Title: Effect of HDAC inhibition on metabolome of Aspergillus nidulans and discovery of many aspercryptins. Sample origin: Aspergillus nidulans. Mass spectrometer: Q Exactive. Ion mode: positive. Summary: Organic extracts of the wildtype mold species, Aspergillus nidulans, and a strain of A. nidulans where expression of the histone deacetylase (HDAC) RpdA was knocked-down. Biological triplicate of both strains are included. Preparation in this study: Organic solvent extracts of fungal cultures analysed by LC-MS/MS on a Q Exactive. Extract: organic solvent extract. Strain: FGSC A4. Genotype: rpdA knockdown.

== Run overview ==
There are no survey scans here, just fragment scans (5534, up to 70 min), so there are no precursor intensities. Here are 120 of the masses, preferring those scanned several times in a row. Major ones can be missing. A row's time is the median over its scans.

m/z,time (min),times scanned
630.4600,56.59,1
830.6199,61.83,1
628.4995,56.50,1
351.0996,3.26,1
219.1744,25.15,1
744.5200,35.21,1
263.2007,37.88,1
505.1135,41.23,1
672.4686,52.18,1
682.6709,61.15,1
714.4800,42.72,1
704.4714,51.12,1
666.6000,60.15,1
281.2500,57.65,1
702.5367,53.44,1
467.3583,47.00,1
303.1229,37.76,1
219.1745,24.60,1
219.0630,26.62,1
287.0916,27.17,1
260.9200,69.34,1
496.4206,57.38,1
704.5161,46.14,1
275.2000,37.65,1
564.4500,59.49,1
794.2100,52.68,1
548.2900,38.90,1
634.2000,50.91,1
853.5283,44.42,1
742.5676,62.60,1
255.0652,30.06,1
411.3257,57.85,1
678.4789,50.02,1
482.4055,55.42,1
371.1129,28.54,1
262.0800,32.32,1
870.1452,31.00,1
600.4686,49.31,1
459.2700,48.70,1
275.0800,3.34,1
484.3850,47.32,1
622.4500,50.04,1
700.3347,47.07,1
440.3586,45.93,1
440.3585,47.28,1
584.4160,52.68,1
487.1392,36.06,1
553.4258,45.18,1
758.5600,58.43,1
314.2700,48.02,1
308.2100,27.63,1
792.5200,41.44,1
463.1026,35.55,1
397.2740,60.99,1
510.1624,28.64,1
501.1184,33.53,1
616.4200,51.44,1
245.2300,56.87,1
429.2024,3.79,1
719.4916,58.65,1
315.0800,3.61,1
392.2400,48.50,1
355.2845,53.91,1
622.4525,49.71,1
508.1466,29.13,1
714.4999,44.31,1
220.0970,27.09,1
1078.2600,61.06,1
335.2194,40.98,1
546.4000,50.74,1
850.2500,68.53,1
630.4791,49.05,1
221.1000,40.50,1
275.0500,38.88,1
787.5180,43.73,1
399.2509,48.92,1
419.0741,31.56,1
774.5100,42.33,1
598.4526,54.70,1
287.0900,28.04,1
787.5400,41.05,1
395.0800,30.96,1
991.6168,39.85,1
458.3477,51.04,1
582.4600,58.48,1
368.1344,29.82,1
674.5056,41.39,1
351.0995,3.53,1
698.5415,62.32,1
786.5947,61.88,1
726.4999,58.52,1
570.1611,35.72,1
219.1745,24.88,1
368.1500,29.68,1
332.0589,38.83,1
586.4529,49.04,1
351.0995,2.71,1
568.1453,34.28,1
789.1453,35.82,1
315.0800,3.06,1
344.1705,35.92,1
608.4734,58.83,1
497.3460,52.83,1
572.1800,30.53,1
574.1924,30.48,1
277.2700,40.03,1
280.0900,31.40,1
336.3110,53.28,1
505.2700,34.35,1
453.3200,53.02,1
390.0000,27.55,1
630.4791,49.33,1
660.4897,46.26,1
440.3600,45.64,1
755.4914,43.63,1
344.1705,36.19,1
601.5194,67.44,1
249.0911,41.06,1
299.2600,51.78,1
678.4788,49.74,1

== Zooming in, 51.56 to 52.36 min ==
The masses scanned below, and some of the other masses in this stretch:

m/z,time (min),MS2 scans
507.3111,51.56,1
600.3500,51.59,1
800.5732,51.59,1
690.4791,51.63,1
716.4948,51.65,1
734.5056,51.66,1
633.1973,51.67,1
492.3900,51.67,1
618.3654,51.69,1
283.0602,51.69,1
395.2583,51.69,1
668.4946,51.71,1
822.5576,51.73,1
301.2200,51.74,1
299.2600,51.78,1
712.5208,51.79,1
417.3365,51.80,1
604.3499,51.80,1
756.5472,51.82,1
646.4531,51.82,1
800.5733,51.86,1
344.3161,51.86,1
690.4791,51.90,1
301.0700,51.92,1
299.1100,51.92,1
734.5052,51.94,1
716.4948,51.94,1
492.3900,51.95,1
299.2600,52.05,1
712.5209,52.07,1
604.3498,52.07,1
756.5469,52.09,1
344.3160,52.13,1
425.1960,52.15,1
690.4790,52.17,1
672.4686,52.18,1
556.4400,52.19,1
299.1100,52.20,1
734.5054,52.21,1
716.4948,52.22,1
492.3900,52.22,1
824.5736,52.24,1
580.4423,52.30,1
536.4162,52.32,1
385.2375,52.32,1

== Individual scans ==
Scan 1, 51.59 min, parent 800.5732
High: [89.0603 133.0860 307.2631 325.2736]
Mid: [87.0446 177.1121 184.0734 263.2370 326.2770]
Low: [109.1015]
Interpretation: Best ion formula, uncertain: C40H82NO14+.
Peaks: 325.2736 = C20H37O3+; 307.2631 = C20H35O2+; 263.2370 = C18H31O+; 177.1121 = C8H17O4+; 133.0860 = C6H13O3+; 109.1015 = C8H13+; 89.0603 = C4H9O2+; 87.0446 = C4H7O2+

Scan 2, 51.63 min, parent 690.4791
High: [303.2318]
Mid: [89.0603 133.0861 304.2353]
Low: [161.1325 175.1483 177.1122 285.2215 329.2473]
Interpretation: Best ion formula, uncertain: C34H69NNaO11+. Another ion of the same compound would help confirm this.
Peaks: 177.1122 = C8H17O4+; 133.0861 = C6H13O3+; 89.0603 = C4H9O2+

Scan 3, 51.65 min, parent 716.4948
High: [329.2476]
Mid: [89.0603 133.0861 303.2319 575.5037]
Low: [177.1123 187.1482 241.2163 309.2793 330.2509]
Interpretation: Best ion formula, uncertain: C38H70NO11+.
Peaks: 575.5037 = C37H67O4+ (CH3NO7 lost); 329.2476 = C22H33O2+; 303.2319 = C20H31O2+

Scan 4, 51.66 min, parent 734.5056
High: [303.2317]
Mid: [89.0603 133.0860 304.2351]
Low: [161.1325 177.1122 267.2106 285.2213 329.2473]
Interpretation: Best ion formula, uncertain: C36H73NNaO12+. Another ion of the same compound would help confirm this.
Peaks: 177.1122 = C8H17O4+; 133.0860 = C6H13O3+; 89.0603 = C4H9O2+

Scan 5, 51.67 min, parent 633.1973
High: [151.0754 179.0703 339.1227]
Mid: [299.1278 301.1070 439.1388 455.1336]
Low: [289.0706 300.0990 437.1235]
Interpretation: Best ion formula, uncertain: C34H33O12+.
Peaks: 455.1336 = C24H23O9+ (C10H10O3 lost); 439.1388 = C24H23O8+ (C10H10O4 lost); 339.1227 = C20H19O5+; 301.1070 = C17H17O5+; 299.1278 = C18H19O4+; 179.0703 = C10H11O3+; 151.0754 = C9H11O2+

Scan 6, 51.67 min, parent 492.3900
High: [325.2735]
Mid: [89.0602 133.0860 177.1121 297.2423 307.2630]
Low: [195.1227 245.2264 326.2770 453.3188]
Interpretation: Likely formula C26H50O7 ([M+NH4]+, ion C26H54NO7+). Much of the strong signal is not assigned to this ion.

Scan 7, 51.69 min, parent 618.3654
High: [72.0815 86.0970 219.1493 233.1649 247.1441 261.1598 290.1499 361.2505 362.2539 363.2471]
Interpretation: Likely formula C35H47N5O5 ([M+H]+, ion C35H48N5O5+). Class: Carboxylic acids and derivatives.
Peaks: 361.2505 = C21H33N2O3+; 290.1499 = C15H20N3O3+; 261.1598 = C15H21N2O2+; 247.1441 = C14H19N2O2+; 233.1649 = C14H21N2O+; 219.1493 = C13H19N2O+; 86.0970 = C5H12N+; 72.0815 = C4H10N+

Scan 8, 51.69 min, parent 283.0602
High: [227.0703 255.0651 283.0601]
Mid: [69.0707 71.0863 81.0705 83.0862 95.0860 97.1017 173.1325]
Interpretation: Composition C16H11O5+; not identified further.
Peaks: 283.0601 = C16H11O5+ (precursor); 255.0651 = C15H11O4+ (CO lost); 227.0703 = C14H11O3+ (C2O2 lost)

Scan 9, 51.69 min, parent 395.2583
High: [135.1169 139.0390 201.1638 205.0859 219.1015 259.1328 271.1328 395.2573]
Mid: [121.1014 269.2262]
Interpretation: Best ion formula, uncertain: C26H35O3+.
Peaks: 395.2573 = C26H35O3+ (precursor); 271.1328 = C17H19O3+ (C9H16 lost); 269.2262 = C20H29+ (C6H6O3 lost); 259.1328 = C16H19O3+ (C10H16 lost); 219.1015 = C13H15O3+ (C13H20 lost); 205.0859 = C12H13O3+ (C14H22 lost); 201.1638 = C15H21+ (C11H14O3 lost); 139.0390 = C7H7O3+; 135.1169 = C10H15+; 121.1014 = C9H13+

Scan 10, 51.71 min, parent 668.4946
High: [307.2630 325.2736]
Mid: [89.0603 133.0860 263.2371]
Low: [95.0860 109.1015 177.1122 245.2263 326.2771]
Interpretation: Likely formula C34H66O11 ([M+NH4]+, ion C34H70NO11+).
Peaks: 325.2736 = C20H37O3+; 307.2630 = C20H35O2+; 263.2371 = C18H31O+; 133.0860 = C6H13O3+; 89.0603 = C4H9O2+

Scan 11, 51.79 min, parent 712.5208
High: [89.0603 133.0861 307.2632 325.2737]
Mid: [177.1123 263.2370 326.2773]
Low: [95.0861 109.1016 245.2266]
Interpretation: Likely formula C36H70O12 ([M+NH4]+, ion C36H74NO12+).
Peaks: 325.2737 = C20H37O3+; 307.2632 = C20H35O2+; 263.2370 = C18H31O+; 245.2266 = C18H29+; 177.1123 = C8H17O4+; 133.0861 = C6H13O3+; 89.0603 = C4H9O2+

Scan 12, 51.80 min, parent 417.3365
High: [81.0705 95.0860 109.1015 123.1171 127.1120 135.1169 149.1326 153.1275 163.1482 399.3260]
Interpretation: Composition C27H45O3+; not identified further.
Peaks: 399.3260 = C27H43O2+ (H2O lost); 163.1482 = C12H19+; 153.1275 = C10H17O+; 149.1326 = C11H17+; 135.1169 = C10H15+; 127.1120 = C8H15O+; 123.1171 = C9H15+; 109.1015 = C8H13+; 95.0860 = C7H11+; 81.0705 = C6H9+

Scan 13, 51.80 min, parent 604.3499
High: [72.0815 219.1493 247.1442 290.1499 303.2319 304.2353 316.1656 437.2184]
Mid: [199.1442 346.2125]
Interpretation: Tentatively Nidulanin A, C=CC(C)(C)Nc1ccccc1C(=O)CC1NC(=O)C(C(C)C)NC(=O)C(C(C)C)NC(=O)C(Cc2ccccc2)NC1=O or a related isomer (C34H45N5O5, [M+H]+). Class: Carboxylic acids and derivatives.
Chance of each structure for C34H45N5O5 [M+H]+: Nidulanin A, C=CC(C)(C)Nc1ccccc1C(=O)CC1NC(=O)C(C(C)C)NC(=O)C(C(C)C)NC(=O)C(Cc2ccccc2)NC1=O, p=0.39; C=CC(C)(C)Nc1ccccc1C(=O)CC1NC(=O)C(Cc2ccccc2)NC(=O)C(C(C)C)NC(=O)C(C(C)C)NC1=O, p=0.16; other, p=0.45
Peaks: 437.2184 = C24H29N4O4+ (C10H17NO lost); 346.2125 = C19H28N3O3+; 316.1656 = C17H22N3O3+; 304.2353 = C13H30N5O3+; 303.2319 = C20H31O2+; 290.1499 = C15H20N3O3+; 247.1442 = C14H19N2O2+; 219.1493 = C13H19N2O+; 199.1442 = C10H19N2O2+; 72.0815 = C4H10N+

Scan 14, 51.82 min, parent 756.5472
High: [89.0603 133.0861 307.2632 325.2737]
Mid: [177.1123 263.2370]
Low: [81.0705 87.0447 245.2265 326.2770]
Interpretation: Formula candidates: C38H78NO13+ 0.44. Small ions: 89.0603 C4H9O2+. Possible markers: 89.0603 (polyethylene glycol unit).

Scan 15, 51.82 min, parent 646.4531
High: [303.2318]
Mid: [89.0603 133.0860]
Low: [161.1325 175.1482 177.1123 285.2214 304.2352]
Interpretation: Likely formula C34H60O10 ([M+NH4]+, ion C34H64NO10+).
Chance of each structure for C34H60O10 [M+NH4]+: CCC=CCC=CCC=CCC=CCCCCC(=O)OCCOCCOCCOCCOCCOCCOCCOCCO (in silico), p=0.18; other, p=0.82
Peaks: 303.2318 = C20H31O2+

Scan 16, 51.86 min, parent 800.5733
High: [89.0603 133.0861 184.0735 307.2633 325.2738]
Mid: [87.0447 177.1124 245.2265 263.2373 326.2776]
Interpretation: Best ion formula, uncertain: C40H82NO14+.
Peaks: 325.2738 = C20H37O3+; 307.2633 = C20H35O2+; 263.2373 = C18H31O+; 245.2265 = C18H29+; 177.1124 = C8H17O4+; 133.0861 = C6H13O3+; 89.0603 = C4H9O2+; 87.0447 = C4H7O2+

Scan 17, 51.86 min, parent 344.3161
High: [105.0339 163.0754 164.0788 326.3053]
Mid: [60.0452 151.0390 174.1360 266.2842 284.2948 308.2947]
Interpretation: Tentatively the lipid Cer 20:0;O2 (C20H41NO3, [M+H]+).
Peaks: 326.3053 = C20H40NO2+ (H2O lost); 308.2947 = C20H38NO+ (2 H2O lost); 284.2948 = C18H38NO+ (C2H4O2 lost); 266.2842 = C18H36N+ (C2H6O3 lost); 60.0452 = C2H6NO+

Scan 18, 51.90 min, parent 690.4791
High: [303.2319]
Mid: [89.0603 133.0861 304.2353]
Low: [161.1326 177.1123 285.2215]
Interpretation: Best ion formula, uncertain: C34H69NNaO11+. Another ion of the same compound would help confirm this.
Peaks: 303.2319 = C20H31O2+; 133.0861 = C6H13O3+; 89.0603 = C4H9O2+

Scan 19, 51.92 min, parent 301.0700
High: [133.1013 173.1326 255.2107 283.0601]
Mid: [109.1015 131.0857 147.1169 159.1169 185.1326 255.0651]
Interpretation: Best ion formula, uncertain: C16H13O6+. Much of the strong signal is not assigned to this ion.

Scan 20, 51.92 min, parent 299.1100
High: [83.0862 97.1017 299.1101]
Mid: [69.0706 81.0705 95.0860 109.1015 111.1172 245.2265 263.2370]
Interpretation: Tentatively Triethyl citrate, CCOC(=O)CC(O)(CC(=O)OCC)C(=O)OCC (C12H20O7, [M+Na]+).
Chance of each structure for C12H20O7 [M+Na]+: Triethyl citrate, CCOC(=O)CC(O)(CC(=O)OCC)C(=O)OCC, p=0.65; other, p=0.35
Peaks: 299.1101 = C12H20NaO7+ (precursor); 111.1172 = C8H15+ (C4H5NaO7 lost); 109.1015 = C8H13+ (C4H7NaO7 lost); 97.1017 = C7H13+; 95.0860 = C7H11+; 83.0862 = C6H11+; 81.0705 = C6H9+; 69.0706 = C5H9+

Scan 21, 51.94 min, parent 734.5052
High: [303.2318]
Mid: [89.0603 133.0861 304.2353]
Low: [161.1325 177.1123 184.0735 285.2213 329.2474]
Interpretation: Best ion formula, uncertain: C36H73NNaO12+. Another ion of the same compound would help confirm this.
Peaks: 303.2318 = C20H31O2+; 133.0861 = C6H13O3+; 89.0603 = C4H9O2+

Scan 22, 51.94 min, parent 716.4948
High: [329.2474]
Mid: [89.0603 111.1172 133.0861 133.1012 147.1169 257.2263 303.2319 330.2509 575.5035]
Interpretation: Best ion formula, uncertain: C38H70NO11+.
Peaks: 575.5035 = C37H67O4+ (CH3NO7 lost); 329.2474 = C22H33O2+; 303.2319 = C20H31O2+; 257.2263 = C19H29+; 147.1169 = C11H15+; 133.1012 = C10H13+; 111.1172 = C8H15+

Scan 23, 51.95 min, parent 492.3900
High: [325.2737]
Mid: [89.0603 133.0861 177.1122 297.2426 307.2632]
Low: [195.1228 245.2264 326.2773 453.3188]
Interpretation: Likely formula C26H50O7 ([M+NH4]+, ion C26H54NO7+). Much of the strong signal is not assigned to this ion.

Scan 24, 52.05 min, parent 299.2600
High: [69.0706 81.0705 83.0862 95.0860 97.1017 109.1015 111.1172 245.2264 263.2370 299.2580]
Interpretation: Likely formula C18H34O3 ([M+H]+, ion C18H35O3+).
Chance of each structure for C18H34O3 [M+H]+: FA 18:1+1O, CCCCCCCCC1OC1CCCCCCCC(=O)O, p=0.20; 10-Oxooctadecanoic acid, CCCCCCCCC(=O)CCCCCCCCC(=O)O, p=0.05; 12-Oxooctadecanoic acid, CCCCCCC(=O)CCCCCCCCCCC(=O)O, p=0.04; other, p=0.71
Peaks: 299.2580 = C18H35O3+ (precursor); 263.2370 = C18H31O+ (2 H2O lost); 245.2264 = C18H29+ (3 H2O lost); 111.1172 = C8H15+ (C10H20O3 lost); 109.1015 = C8H13+ (C10H22O3 lost); 97.1017 = C7H13+; 95.0860 = C7H11+; 83.0862 = C6H11+; 81.0705 = C6H9+; 69.0706 = C5H9+

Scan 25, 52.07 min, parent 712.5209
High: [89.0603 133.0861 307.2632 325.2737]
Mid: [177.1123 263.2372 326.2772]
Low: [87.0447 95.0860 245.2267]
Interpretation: Likely formula C36H70O12 ([M+NH4]+, ion C36H74NO12+).
Peaks: 325.2737 = C20H37O3+; 307.2632 = C20H35O2+; 263.2372 = C18H31O+; 245.2267 = C18H29+; 177.1123 = C8H17O4+; 133.0861 = C6H13O3+; 89.0603 = C4H9O2+

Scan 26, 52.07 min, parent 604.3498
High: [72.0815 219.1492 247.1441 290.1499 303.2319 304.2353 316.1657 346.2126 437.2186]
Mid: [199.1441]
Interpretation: Tentatively Nidulanin A, C=CC(C)(C)Nc1ccccc1C(=O)CC1NC(=O)C(C(C)C)NC(=O)C(C(C)C)NC(=O)C(Cc2ccccc2)NC1=O or a related isomer (C34H45N5O5, [M+H]+). Class: Carboxylic acids and derivatives.
Chance of each structure for C34H45N5O5 [M+H]+: Nidulanin A, C=CC(C)(C)Nc1ccccc1C(=O)CC1NC(=O)C(C(C)C)NC(=O)C(C(C)C)NC(=O)C(Cc2ccccc2)NC1=O, p=0.39; C=CC(C)(C)Nc1ccccc1C(=O)CC1NC(=O)C(Cc2ccccc2)NC(=O)C(C(C)C)NC(=O)C(C(C)C)NC1=O, p=0.16; other, p=0.45
Peaks: 437.2186 = C24H29N4O4+ (C10H17NO lost); 346.2126 = C19H28N3O3+; 316.1657 = C17H22N3O3+; 304.2353 = C13H30N5O3+; 303.2319 = C20H31O2+; 290.1499 = C15H20N3O3+; 247.1441 = C14H19N2O2+; 219.1492 = C13H19N2O+; 199.1441 = C10H19N2O2+; 72.0815 = C4H10N+

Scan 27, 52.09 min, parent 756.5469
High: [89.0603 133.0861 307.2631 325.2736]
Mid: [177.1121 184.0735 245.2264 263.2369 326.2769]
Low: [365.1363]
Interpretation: Formula candidates: C38H78NO13+ 0.51. Under C38H78NO13+: assigned ions: 325.2736 C20H37O3+, 307.2631 C20H35O2+, 263.2369 C18H31O+, 245.2264 C18H29+, 177.1121 C8H17O4+, 133.0861 C6H13O3+, 89.0603 C4H9O2+.

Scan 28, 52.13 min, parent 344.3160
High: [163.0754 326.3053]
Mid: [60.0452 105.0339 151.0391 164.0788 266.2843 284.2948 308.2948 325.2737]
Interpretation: Tentatively the lipid Cer 20:0;O2 (C20H41NO3, [M+H]+).
Peaks: 326.3053 = C20H40NO2+ (H2O lost); 308.2948 = C20H38NO+ (2 H2O lost); 284.2948 = C18H38NO+ (C2H4O2 lost); 266.2843 = C18H36N+ (C2H6O3 lost); 60.0452 = C2H6NO+

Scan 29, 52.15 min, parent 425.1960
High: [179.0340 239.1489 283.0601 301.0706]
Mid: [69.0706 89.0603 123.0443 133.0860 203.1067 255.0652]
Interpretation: Likely formula C25H28O6 ([M+H]+, ion C25H29O6+).
Peaks: 301.0706 = C16H13O6+ (C9H16 lost); 283.0601 = C16H11O5+ (C9H18O lost); 255.0652 = C15H11O4+ (C10H18O2 lost); 203.1067 = C13H15O2+; 179.0340 = C9H7O4+; 123.0443 = C7H7O2+; 69.0706 = C5H9+

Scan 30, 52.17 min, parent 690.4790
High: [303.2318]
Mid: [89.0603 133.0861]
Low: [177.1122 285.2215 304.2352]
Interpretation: Formula candidates: C36H68NO11+ 0.71. Under C36H68NO11+: peaks explained: 303.2318 C20H31O2+, 133.0861 C6H13O3+, 89.0603 C4H9O2+.

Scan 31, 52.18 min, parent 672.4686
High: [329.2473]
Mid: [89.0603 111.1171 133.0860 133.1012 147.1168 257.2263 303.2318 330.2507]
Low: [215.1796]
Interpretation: Best ion formula, uncertain: C36H66NO10+.
Peaks: 329.2473 = C22H33O2+; 303.2318 = C20H31O2+; 257.2263 = C19H29+; 215.1796 = C16H23+; 147.1168 = C11H15+; 133.1012 = C10H13+; 111.1171 = C8H15+

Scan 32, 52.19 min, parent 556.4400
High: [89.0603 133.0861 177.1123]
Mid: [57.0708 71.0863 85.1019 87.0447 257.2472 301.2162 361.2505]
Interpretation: Tentatively Octaethylene glycol monododecyl ether, CCCCCCCCCCCCOCCOCCOCCOCCOCCOCCOCCOCCO or a related isomer (C28H58O9, [M+NH4]+). Class: Organooxygen compounds.
Peaks: 301.2162 = C20H29O2+; 257.2472 = C16H33O2+; 177.1123 = C8H17O4+; 133.0861 = C6H13O3+; 89.0603 = C4H9O2+; 87.0447 = C4H7O2+; 85.1019 = C6H13+; 71.0863 = C5H11+; 57.0708 = C4H9+

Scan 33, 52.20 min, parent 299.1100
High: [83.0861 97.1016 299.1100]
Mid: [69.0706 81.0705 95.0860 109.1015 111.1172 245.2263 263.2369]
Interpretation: Tentatively Triethyl citrate, CCOC(=O)CC(O)(CC(=O)OCC)C(=O)OCC (C12H20O7, [M+Na]+).
Chance of each structure for C12H20O7 [M+Na]+: Triethyl citrate, CCOC(=O)CC(O)(CC(=O)OCC)C(=O)OCC, p=0.65; other, p=0.35
Peaks: 299.1100 = C12H20NaO7+ (precursor); 111.1172 = C8H15+ (C4H5NaO7 lost); 109.1015 = C8H13+ (C4H7NaO7 lost); 97.1016 = C7H13+; 95.0860 = C7H11+; 83.0861 = C6H11+; 81.0705 = C6H9+; 69.0706 = C5H9+

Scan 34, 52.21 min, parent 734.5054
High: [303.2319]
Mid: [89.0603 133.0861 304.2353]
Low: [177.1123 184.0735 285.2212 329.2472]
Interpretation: Best ion formula, uncertain: C36H73NNaO12+. Another ion of the same compound would help confirm this.
Peaks: 303.2319 = C20H31O2+; 133.0861 = C6H13O3+; 89.0603 = C4H9O2+

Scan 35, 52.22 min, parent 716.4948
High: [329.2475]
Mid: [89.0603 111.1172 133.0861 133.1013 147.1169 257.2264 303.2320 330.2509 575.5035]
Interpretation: Best ion formula, uncertain: C38H70NO11+.
Peaks: 575.5035 = C37H67O4+ (CH3NO7 lost); 329.2475 = C22H33O2+; 303.2320 = C20H31O2+; 257.2264 = C19H29+; 147.1169 = C11H15+; 133.1013 = C10H13+; 111.1172 = C8H15+

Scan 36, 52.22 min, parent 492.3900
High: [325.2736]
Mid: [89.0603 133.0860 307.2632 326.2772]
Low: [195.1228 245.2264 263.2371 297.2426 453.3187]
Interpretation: Likely formula C26H50O7 ([M+NH4]+, ion C26H54NO7+). Much of the strong signal is not assigned to this ion.

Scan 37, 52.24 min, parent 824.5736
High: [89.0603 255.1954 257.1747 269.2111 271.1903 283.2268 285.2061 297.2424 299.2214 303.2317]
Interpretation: Small ions: 89.0603 C4H9O2+. Possible markers: 89.0603 (polyethylene glycol unit).

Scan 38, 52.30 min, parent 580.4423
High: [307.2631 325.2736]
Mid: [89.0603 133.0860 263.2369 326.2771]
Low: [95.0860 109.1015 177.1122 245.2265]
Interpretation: Likely formula C30H58O9 ([M+NH4]+, ion C30H62NO9+). Much of the strong signal is not assigned to this ion.

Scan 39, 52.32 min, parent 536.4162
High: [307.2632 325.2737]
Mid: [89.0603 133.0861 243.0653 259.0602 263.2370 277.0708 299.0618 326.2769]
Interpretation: Likely formula C28H54O8 ([M+NH4]+, ion C28H58NO8+). Much of the strong signal is not assigned to this ion.

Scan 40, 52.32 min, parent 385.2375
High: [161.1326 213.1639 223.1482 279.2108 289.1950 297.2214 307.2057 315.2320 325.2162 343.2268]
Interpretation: Composition C24H33O4+; not identified further.
Peaks: 343.2268 = C22H31O3+ (C2H2O lost); 325.2162 = C22H29O2+ (C2H4O2 lost); 315.2320 = C21H31O2+ (C3H2O2 lost); 307.2057 = C22H27O+ (C2H6O3 lost); 297.2214 = C21H29O+ (C3H4O3 lost); 289.1950 = C22H25+; 279.2108 = C21H27+ (C3H6O4 lost); 223.1482 = C17H19+ (C7H14O4 lost); 213.1639 = C16H21+ (C8H12O4 lost); 161.1326 = C12H17+

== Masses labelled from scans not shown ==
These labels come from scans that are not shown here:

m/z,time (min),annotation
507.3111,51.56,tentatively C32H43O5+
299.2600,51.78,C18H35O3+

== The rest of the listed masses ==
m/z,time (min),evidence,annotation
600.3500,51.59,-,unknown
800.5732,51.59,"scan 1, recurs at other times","tentatively C40H82NO14+ (perhaps background, or a peak's tail)"
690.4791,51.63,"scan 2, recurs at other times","tentatively C34H69NNaO11+ (perhaps background, or a peak's tail)"
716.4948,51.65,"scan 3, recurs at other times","tentatively C38H70NO11+ (perhaps background, or a peak's tail)"
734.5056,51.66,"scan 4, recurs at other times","tentatively C36H73NNaO12+ (perhaps background, or a peak's tail)"
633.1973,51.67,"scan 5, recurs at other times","tentatively C34H33O12+ (perhaps background, or a peak's tail)"
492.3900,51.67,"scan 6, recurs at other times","probably C26H50O7 [M+NH4]+ (the spectrum may be mixed) (perhaps background, or a peak's tail)"
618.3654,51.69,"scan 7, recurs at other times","probably C35H47N5O5 [M+H]+ (perhaps background, or a peak's tail)"
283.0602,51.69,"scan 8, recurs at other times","C16H11O5+ (perhaps background, or a peak's tail)"
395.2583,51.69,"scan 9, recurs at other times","tentatively C26H35O3+ (perhaps background, or a peak's tail)"
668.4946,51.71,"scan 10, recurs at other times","probably C34H66O11 [M+NH4]+ (perhaps background, or a peak's tail)"
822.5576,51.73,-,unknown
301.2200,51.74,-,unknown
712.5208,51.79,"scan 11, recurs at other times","probably C36H70O12 [M+NH4]+ (perhaps background, or a peak's tail)"
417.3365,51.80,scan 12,C27H45O3+
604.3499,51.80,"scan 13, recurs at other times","tentatively Nidulanin A or an isomer, C34H45N5O5 [M+H]+ (perhaps background, or a peak's tail)"
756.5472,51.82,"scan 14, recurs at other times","unknown (perhaps background, or a peak's tail)"
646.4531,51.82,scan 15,probably C34H60O10 [M+NH4]+
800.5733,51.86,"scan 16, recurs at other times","tentatively C40H82NO14+ (perhaps background, or a peak's tail)"
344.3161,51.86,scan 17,"tentatively Cer 20:0;O2, C20H41NO3 [M+H]+"
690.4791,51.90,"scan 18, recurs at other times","tentatively C34H69NNaO11+ (perhaps background, or a peak's tail)"
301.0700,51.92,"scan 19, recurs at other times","tentatively C16H13O6+ (the spectrum may be mixed) (perhaps background, or a peak's tail)"
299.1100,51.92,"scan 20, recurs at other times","tentatively Triethyl citrate, C12H20O7 [M+Na]+, usually a lab contaminant (perhaps background, or a peak's tail)"
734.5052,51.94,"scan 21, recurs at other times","tentatively C36H73NNaO12+ (perhaps background, or a peak's tail)"
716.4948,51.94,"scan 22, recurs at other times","tentatively C38H70NO11+ (perhaps background, or a peak's tail)"
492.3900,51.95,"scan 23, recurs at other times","probably C26H50O7 [M+NH4]+ (the spectrum may be mixed) (perhaps background, or a peak's tail)"
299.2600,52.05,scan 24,probably C18H34O3 [M+H]+
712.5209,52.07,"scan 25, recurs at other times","probably C36H70O12 [M+NH4]+ (perhaps background, or a peak's tail)"
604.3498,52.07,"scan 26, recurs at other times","tentatively Nidulanin A or an isomer, C34H45N5O5 [M+H]+ (perhaps background, or a peak's tail)"
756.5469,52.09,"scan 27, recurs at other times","unknown (perhaps background, or a peak's tail)"
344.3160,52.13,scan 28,"tentatively Cer 20:0;O2, C20H41NO3 [M+H]+"
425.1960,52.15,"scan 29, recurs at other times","probably C25H28O6 [M+H]+ (perhaps background, or a peak's tail)"
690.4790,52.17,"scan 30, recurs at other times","unknown (perhaps background, or a peak's tail)"
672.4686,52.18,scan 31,"tentatively C36H66NO10+, in a PEG-type series, so probably a contaminant"
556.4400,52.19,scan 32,"tentatively Octaethylene glycol monododecyl ether or an isomer, C28H58O9 [M+NH4]+, usually a lab contaminant"
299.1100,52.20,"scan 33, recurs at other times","tentatively Triethyl citrate, C12H20O7 [M+Na]+, usually a lab contaminant (perhaps background, or a peak's tail)"
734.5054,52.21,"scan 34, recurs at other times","tentatively C36H73NNaO12+ (perhaps background, or a peak's tail)"
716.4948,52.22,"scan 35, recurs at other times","tentatively C38H70NO11+ (perhaps background, or a peak's tail)"
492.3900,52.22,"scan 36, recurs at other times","probably C26H50O7 [M+NH4]+ (the spectrum may be mixed) (perhaps background, or a peak's tail)"
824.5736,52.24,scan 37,unknown
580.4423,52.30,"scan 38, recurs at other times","probably C30H58O9 [M+NH4]+ (the spectrum may be mixed) (perhaps background, or a peak's tail)"
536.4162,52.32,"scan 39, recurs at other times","probably C28H54O8 [M+NH4]+ (the spectrum may be mixed) (perhaps background, or a peak's tail)"
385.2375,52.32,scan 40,C24H33O4+